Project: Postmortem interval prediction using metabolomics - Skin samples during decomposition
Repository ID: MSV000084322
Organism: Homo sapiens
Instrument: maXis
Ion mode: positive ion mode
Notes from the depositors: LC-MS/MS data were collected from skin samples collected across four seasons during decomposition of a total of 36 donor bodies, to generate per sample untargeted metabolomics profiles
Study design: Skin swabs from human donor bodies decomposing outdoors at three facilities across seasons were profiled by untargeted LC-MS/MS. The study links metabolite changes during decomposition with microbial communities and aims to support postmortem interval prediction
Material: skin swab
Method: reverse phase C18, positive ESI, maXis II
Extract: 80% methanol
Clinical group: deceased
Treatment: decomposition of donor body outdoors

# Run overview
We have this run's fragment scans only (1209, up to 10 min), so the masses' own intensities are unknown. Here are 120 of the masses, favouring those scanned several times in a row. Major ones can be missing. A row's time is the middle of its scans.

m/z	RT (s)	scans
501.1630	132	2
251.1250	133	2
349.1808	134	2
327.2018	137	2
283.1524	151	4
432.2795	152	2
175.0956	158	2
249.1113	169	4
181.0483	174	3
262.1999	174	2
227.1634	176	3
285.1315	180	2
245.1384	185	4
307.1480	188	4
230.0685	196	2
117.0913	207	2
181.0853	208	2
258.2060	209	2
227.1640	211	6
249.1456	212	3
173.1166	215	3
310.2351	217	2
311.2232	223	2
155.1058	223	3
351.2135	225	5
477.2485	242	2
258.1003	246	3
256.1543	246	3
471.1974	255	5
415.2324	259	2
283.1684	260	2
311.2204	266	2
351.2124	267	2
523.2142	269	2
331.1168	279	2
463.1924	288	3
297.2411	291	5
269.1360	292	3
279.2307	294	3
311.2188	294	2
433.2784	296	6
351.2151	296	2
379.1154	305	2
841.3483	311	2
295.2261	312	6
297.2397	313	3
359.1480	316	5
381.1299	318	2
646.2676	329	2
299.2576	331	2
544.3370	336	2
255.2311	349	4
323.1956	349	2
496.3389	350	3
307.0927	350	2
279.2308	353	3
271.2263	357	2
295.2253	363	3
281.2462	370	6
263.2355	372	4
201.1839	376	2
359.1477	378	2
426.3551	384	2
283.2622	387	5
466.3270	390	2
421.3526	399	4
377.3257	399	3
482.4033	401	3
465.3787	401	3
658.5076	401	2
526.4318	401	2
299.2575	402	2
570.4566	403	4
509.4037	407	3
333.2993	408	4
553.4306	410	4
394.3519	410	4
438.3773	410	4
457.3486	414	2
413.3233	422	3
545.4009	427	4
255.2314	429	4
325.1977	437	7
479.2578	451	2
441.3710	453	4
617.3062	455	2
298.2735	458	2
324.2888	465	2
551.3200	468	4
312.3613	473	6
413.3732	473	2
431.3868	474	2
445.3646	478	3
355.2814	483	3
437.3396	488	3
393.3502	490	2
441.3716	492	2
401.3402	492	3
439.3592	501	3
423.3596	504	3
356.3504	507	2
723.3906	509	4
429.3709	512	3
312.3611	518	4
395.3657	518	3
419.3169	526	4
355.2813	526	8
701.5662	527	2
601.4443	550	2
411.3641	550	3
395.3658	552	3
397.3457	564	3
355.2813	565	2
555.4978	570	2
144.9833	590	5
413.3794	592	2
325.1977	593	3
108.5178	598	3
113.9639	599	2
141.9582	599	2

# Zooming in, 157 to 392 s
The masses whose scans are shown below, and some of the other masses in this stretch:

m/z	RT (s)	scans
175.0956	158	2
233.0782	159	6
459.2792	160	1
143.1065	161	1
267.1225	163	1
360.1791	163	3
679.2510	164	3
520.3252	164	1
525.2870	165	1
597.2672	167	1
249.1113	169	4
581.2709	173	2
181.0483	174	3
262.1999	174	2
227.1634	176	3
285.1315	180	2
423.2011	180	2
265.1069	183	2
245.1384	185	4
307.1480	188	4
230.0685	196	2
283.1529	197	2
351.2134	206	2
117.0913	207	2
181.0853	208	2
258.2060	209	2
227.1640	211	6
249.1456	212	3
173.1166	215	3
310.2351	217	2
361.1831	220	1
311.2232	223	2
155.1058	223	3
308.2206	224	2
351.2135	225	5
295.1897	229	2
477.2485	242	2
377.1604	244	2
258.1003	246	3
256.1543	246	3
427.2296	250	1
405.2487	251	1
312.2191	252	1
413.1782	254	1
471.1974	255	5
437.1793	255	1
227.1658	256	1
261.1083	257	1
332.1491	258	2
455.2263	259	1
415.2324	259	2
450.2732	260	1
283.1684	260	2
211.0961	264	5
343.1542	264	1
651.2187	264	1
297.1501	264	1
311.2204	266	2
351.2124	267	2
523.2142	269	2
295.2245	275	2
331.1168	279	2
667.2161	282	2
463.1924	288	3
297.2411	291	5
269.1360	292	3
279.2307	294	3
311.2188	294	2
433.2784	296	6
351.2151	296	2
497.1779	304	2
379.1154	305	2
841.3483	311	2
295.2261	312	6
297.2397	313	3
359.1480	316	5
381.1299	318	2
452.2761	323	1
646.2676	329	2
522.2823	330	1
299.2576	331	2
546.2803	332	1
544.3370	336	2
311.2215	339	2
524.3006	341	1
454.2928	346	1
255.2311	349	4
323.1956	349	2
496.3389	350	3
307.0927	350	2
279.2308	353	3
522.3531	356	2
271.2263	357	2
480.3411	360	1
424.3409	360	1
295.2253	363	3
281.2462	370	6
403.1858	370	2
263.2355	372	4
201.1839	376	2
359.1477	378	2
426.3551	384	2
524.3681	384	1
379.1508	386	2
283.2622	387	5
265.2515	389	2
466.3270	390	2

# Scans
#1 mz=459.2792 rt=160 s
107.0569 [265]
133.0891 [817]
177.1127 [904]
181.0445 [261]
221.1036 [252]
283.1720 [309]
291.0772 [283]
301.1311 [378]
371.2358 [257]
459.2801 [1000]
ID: Composition C20H43O11+; not identified further. A better scan would help confirm this. Some main peaks are unassigned, so the spectrum may be mixed.

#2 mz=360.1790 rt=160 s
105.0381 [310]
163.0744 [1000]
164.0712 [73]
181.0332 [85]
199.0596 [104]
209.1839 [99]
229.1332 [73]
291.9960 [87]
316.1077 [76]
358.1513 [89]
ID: Ion formula probably C20H26NO5+. Confidence 0.60.
Peaks:
  163.0744 C10H11O2+
  164.0712 C9H10NO2+
  199.0596 C9H11O5+

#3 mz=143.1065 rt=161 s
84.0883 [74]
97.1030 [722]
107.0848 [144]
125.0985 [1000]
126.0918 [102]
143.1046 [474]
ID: Composition C8H15O2+; not identified further. A better scan would help confirm this.

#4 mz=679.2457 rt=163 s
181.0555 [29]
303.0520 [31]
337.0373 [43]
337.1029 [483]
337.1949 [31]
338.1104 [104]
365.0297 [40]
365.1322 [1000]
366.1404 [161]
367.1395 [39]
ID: Tentative formulas, best first: C35H39N2O12+ 0.13.

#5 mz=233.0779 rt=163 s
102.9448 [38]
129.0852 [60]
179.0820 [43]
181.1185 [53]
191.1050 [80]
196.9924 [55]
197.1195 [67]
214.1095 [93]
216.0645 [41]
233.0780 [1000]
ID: Composition C11H14NaO4+; not identified further. This ion alone may not settle the call.

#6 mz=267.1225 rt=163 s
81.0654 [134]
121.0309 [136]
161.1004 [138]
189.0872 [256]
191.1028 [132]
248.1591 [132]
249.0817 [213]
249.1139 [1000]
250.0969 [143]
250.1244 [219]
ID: Ion formula probably C14H19O5+. A better scan would help confirm this.

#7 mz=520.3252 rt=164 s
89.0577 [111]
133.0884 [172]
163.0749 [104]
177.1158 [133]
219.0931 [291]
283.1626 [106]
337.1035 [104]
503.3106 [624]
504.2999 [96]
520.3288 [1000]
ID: Ion formula probably C22H50NO12+. A better scan would help confirm this. Confidence 0.72.
Peaks:
  163.0749 C10H11O2+
  503.3106 C22H47O12+ loss of NH3
  504.2999 C21H46NO12+ loss of CH4
  520.3288 C22H50NO12+ precursor

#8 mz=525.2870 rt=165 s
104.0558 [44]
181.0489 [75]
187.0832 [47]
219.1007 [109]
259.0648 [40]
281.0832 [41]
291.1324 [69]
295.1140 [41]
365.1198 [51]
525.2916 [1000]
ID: Ion formula probably C22H46NaO12+. This ion alone may not settle the call.

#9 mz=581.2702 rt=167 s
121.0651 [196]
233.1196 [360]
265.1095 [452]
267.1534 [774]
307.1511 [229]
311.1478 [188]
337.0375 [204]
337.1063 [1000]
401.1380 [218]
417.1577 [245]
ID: Likely formula C31H42O9 ([M+Na]+, ion C31H42NaO9+). A better scan would help confirm this. Confidence 0.72.
Peaks:
  121.0651 C8H9O+
  233.1196 C14H17O3+
  265.1095 C14H17O5+
  417.1577 C22H25O8+

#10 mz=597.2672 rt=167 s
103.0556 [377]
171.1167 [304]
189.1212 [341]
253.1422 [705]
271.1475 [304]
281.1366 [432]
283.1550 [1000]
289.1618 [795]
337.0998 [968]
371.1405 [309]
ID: Likely formula C26H44O15 ([M+H]+, ion C26H45O15+). A better scan would help confirm this. Confidence 0.79.
Peaks:
  103.0556 C8H7+
  171.1167 C13H15+
  253.1422 C14H21O4+
  271.1475 C21H19+
  281.1366 C15H21O5+
  283.1550 C15H23O5+
  337.0998 C9H21O13+

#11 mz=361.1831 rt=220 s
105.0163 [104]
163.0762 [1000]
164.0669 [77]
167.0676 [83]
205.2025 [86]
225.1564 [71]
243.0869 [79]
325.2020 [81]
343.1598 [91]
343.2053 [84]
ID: Ion formula probably C20H26NO5+. What was isolated is the M+1 isotope of that ion. Confidence 0.69.

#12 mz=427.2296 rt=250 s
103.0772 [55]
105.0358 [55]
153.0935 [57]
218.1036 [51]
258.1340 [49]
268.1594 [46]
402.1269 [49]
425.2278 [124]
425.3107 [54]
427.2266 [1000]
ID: Composition C20H36NaO8+; not identified further. This ion alone may not settle the call.

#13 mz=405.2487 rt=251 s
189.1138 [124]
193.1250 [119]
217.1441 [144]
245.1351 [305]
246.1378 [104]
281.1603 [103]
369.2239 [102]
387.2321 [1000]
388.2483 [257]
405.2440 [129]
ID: Composition C20H37O8+; not identified further. A better scan would help confirm this. Some main peaks are unassigned, so the spectrum may be mixed.

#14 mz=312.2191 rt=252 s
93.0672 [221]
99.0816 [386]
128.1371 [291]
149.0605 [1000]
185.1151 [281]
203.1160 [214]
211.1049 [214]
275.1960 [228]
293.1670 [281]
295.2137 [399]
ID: Tentative formulas, best first: C17H30NO4+ 0.13.

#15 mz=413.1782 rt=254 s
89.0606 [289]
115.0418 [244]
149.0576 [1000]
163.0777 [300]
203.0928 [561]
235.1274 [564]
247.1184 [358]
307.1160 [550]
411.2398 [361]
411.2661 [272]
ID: Ion formula probably C18H30NaO9+. This spectrum alone may not be enough to confirm it. Some main peaks are unassigned, so the spectrum may be mixed.

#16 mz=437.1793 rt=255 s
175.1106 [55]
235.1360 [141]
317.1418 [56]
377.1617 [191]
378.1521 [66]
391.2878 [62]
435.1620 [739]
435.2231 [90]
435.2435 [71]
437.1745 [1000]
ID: Ion formula probably C20H30NaO9+. A better scan would help confirm this.

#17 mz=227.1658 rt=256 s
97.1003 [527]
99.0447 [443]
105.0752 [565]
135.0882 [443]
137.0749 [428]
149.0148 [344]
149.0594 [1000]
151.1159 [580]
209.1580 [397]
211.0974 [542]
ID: Ion formula probably C13H23O3+. A better scan would help confirm this.

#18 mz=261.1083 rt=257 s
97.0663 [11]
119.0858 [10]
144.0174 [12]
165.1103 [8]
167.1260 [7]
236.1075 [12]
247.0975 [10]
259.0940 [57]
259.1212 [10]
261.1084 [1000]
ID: Ion formula probably C13H18NaO4+. A better scan would help confirm this.

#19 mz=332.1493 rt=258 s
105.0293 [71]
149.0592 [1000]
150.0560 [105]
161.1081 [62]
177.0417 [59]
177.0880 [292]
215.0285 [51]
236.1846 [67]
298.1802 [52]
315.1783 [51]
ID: Ion formula probably C18H22NO5+. Confidence 0.59.
Candidates for C18H18O5 [M+NH4]+, with the chance of each:
  Diethylene glycol dibenzoate, O=C(OCCOCCOC(=O)c1ccccc1)c1ccccc1 (0.15)
  not listed (0.85)
Peaks:
  149.0592 C9H9O2+
  150.0560 C8H8NO2+

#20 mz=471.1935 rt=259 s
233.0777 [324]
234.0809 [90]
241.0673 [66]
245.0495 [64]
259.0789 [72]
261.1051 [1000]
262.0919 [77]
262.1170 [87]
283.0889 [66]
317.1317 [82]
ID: Ion formula probably C24H32NaO8+. A better scan would help confirm this. Some main peaks are unassigned, so the spectrum may be mixed.

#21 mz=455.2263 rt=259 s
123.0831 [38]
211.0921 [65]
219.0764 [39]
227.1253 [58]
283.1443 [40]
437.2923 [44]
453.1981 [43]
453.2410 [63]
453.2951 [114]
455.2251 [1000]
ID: Ion formula probably C21H36NaO9+. This ion alone may not settle the call.

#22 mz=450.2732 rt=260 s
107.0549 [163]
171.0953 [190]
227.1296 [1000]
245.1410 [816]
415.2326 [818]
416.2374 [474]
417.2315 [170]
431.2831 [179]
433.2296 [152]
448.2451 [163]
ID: Composition C21H40NO9+; not identified further. Confidence 0.95. Class: Glycerolipids. A better scan would help confirm this.
Peaks:
  227.1296 C12H19O4+
  415.2326 C21H35O8+ loss of H2O + NH3

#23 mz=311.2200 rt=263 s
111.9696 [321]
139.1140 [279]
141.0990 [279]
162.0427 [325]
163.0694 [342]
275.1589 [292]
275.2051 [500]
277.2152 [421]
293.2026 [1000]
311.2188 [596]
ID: Composition C18H31O4+; not identified further. A better scan would help confirm this. Some main peaks are unassigned, so the spectrum may be mixed.

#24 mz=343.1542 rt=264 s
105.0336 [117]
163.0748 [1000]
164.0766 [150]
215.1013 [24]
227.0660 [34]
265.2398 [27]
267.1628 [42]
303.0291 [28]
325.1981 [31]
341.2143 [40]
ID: [M+H]+ of C20H22O5; best candidate, uncertain: Di(propylene glycol) dibenzoate, CC(COCC(C)OC(=O)c1ccccc1)OC(=O)c1ccccc1. A better scan would help confirm this. Confidence 0.56.
Candidates for C20H22O5 [M+H]+, with the chance of each:
  Di(propylene glycol) dibenzoate, CC(COCC(C)OC(=O)c1ccccc1)OC(=O)c1ccccc1 (0.56)
  2-(2-benzoyloxypropoxy)propyl benzoate, CC(COC(=O)c1ccccc1)OCC(C)OC(=O)c1ccccc1 (0.03)
  not listed (0.41)
Peaks:
  105.0336 C7H5O+
  163.0748 C10H11O2+

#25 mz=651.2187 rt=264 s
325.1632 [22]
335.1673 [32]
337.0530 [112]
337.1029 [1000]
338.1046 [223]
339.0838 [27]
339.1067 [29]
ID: Ion formula probably C36H36NaO10+. A better scan would help confirm this. Confidence 0.84.

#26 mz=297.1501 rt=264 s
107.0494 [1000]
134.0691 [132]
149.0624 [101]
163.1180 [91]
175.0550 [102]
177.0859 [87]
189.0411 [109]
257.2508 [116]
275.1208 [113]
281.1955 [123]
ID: Likely formula C19H20O3 ([M+H]+, ion C19H21O3+). A better scan would help confirm this. Confidence 0.81.
Candidates for C19H20O3 [M+H]+, with the chance of each:
  Platyphyllenone, O=C(C=CCCc1ccc(O)cc1)CCc1ccc(O)cc1 (0.25)
  not listed (0.75)
Peaks:
  107.0494 C7H7O+

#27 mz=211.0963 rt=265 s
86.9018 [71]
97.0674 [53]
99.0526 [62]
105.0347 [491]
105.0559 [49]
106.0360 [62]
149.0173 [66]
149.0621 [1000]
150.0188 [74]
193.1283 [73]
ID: Composition C11H15O4+; not identified further. A better scan would help confirm this. Some main peaks are unassigned, so the spectrum may be mixed.

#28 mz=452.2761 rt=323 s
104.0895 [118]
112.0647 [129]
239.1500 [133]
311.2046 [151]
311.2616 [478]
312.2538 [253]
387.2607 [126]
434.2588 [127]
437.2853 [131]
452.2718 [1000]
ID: LPE 16:1, C21H42NO7P, [M+H]+; lysophosphatidylethanolamine by its class-specific fragments.
Peaks:
  311.2616 C19H35O3+
  312.2538 C18H34NO3+

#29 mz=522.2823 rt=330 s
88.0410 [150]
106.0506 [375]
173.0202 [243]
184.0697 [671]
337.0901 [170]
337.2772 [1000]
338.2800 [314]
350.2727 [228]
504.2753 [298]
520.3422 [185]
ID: Likely the lipid LPS 18:2 (C24H44NO9P, [M+H]+). Confidence 0.75.
Peaks:
  88.0410 C3H6NO2+
  106.0506 C3H8NO3+
  173.0202 C3H10O6P+
  337.2772 C21H37O3+
  504.2753 C24H43NO8P+ loss of H2O

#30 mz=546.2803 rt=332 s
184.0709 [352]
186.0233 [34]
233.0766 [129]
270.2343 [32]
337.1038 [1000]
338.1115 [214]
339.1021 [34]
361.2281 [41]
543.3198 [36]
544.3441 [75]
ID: Ion formula probably C24H46NNaO9P+. This ion alone may not settle the call. Confidence 0.74.

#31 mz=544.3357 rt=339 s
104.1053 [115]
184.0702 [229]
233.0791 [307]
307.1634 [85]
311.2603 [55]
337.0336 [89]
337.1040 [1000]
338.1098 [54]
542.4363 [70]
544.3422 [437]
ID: Composition C28H51NO7P+; not identified further. A better scan would help confirm this.

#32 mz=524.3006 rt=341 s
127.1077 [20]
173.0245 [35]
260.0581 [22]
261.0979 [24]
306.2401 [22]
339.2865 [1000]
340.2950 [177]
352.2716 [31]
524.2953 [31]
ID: Composition C24H47NO9P+; not identified further. Confidence 1.00.
Peaks:
  339.2865 C21H39O3+
  524.2953 C24H47NO9P+ precursor

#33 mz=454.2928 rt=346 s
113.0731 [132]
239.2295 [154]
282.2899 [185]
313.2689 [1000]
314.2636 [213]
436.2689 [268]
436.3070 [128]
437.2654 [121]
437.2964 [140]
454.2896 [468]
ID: Tentatively the lipid LPE 16:0 (C21H44NO7P, [M+H]+). Confidence 0.58.
Peaks:
  437.2654 C21H42O7P+ loss of NH3
  454.2896 C21H45NO7P+ precursor

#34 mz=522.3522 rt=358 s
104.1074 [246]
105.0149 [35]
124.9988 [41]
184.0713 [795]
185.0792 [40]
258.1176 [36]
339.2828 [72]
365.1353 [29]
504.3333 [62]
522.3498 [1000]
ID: Lipid: LPC 18:1 (C26H52NO7P, [M+H]+).
Peaks:
  104.1074 C5H14NO+
  124.9988 C2H6O4P+
  185.0792 C9H13O4+
  522.3498 C26H53NO7P+ precursor

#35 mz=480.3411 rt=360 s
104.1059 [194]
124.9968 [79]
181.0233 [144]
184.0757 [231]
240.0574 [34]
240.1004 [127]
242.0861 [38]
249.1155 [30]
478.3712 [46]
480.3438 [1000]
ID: Ion formula probably C24H51NO6P+.

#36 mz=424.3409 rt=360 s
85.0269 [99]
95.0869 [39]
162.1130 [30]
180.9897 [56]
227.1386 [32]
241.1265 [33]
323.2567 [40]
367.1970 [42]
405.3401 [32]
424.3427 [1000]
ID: Small ions: 95.0869 C7H11+.

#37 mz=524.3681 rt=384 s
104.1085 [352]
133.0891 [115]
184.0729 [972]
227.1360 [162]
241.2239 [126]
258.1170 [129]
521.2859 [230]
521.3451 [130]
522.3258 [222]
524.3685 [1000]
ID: Fragments are those of a lysophosphatidylcholine. Mass fits LPC 18:0, C26H54NO7P, as [M+H]+.
Peaks:
  104.1085 C5H14NO+
  184.0729 C5H15NO4P+
  524.3685 C26H55NO7P+ precursor

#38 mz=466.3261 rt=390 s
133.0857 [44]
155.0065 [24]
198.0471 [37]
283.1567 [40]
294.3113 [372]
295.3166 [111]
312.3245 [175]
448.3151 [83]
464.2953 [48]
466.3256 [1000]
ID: Ion formula probably C23H49NO6P+.

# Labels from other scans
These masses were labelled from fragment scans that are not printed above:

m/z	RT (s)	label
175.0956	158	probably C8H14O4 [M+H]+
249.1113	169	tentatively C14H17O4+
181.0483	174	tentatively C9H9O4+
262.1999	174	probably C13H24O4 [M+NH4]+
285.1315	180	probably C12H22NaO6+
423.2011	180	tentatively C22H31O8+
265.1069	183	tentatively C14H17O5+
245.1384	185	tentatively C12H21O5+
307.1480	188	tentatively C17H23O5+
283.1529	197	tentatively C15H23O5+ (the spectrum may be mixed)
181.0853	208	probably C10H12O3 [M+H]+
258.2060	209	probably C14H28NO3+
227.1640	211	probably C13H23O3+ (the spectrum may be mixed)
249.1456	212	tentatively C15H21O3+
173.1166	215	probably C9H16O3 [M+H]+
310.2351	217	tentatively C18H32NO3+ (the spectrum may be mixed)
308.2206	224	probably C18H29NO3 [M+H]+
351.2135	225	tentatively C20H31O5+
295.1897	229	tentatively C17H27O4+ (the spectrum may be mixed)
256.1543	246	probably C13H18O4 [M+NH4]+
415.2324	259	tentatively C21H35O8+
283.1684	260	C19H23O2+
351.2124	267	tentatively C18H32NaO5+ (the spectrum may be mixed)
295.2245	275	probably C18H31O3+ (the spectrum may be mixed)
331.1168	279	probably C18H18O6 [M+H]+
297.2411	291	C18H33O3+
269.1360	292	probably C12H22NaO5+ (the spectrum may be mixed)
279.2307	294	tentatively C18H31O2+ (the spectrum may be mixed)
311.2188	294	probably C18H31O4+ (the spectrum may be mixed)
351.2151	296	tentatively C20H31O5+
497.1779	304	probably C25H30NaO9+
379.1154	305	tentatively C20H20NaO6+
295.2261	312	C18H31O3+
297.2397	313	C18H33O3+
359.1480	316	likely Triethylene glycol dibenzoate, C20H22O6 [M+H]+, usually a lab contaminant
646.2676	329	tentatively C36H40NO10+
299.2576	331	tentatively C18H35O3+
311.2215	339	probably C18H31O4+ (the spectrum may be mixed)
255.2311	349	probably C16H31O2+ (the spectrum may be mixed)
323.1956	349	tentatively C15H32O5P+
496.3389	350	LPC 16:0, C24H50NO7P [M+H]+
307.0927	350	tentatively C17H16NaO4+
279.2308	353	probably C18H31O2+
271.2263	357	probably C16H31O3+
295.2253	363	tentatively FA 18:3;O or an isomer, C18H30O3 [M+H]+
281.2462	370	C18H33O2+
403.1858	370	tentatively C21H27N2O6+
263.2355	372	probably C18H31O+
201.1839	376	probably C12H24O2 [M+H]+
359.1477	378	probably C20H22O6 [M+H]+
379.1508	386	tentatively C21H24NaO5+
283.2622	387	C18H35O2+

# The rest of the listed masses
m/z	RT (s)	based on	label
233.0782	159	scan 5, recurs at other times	probably C11H14NaO4+ (perhaps background, or a peak's tail)
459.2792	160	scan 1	probably C20H43O11+ (the spectrum may be mixed)
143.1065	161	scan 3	probably C8H15O2+
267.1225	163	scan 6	tentatively C14H19O5+
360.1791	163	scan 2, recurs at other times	tentatively C20H26NO5+ (perhaps background, or a peak's tail)
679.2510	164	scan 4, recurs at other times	no label (perhaps background, or a peak's tail)
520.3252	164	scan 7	tentatively C22H50NO12+
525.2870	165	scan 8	tentatively C22H46NaO12+
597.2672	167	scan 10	probably C26H44O15 [M+H]+
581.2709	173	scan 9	probably C31H42O9 [M+Na]+
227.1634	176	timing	probably [M+H-H2O]+ of the molecule that gives 262.1999 (C13H24O4)
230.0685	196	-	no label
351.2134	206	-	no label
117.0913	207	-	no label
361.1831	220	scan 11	perhaps an isotope peak of C20H26NO5+
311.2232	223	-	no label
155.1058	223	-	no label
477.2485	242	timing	probably [2M+H]+ of the molecule that gives 256.1543 (C13H18O4)
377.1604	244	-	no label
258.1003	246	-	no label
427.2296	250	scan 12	probably C20H36NaO8+
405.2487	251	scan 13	probably C20H37O8+ (the spectrum may be mixed)
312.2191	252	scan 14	no label
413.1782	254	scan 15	tentatively C18H30NaO9+ (the spectrum may be mixed)
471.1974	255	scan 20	tentatively C24H32NaO8+ (the spectrum may be mixed)
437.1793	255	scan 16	tentatively C20H30NaO9+
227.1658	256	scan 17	tentatively C13H23O3+
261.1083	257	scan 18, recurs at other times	tentatively C13H18NaO4+ (perhaps background, or a peak's tail)
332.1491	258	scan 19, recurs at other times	tentatively C18H22NO5+ (perhaps background, or a peak's tail)
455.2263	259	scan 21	tentatively C21H36NaO9+
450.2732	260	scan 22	probably C21H40NO9+
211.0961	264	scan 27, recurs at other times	probably C11H15O4+ (the spectrum may be mixed) (perhaps background, or a peak's tail)
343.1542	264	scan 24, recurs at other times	tentatively Di(propylene glycol) dibenzoate, C20H22O5 [M+H]+, usually a lab contaminant (perhaps background, or a peak's tail)
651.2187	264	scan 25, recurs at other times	tentatively C36H36NaO10+ (perhaps background, or a peak's tail)
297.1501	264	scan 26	probably C19H20O3 [M+H]+
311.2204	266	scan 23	probably C18H31O4+ (the spectrum may be mixed)
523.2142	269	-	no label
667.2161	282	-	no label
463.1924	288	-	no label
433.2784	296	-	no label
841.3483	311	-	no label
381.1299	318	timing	probably [M+Na]+ of the molecule that gives 359.1480 (likely Triethylene glycol dibenzoate), usually a lab contaminant
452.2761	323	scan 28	LPE 16:1, C21H42NO7P [M+H]+
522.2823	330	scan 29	likely LPS 18:2, C24H44NO9P [M+H]+
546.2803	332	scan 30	tentatively C24H46NNaO9P+
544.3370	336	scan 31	probably C28H51NO7P+
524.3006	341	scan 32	C24H47NO9P+
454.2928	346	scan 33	tentatively LPE 16:0, C21H44NO7P [M+H]+
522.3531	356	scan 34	LPC 18:1, C26H52NO7P [M+H]+
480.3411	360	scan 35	tentatively C24H51NO6P+
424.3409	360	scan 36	no label
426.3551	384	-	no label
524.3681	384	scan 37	LPC 18:0, C26H54NO7P [M+H]+
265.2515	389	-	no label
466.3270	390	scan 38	tentatively C23H49NO6P+

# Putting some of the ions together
- At 174 s, 2 masses probably come from one molecule, C13H24O4: 262.1999 [M+NH4]+ and 227.1634 [M+H-H2O]+.
- At 246 s, 2 masses probably come from one molecule, C13H18O4: 256.1543 [M+NH4]+ and 477.2485 [2M+H]+.
- At 316 s, 2 masses probably come from one molecule, likely Triethylene glycol dibenzoate (C20H22O6), usually a lab contaminant: 359.1480 [M+H]+ and 381.1299 [M+Na]+.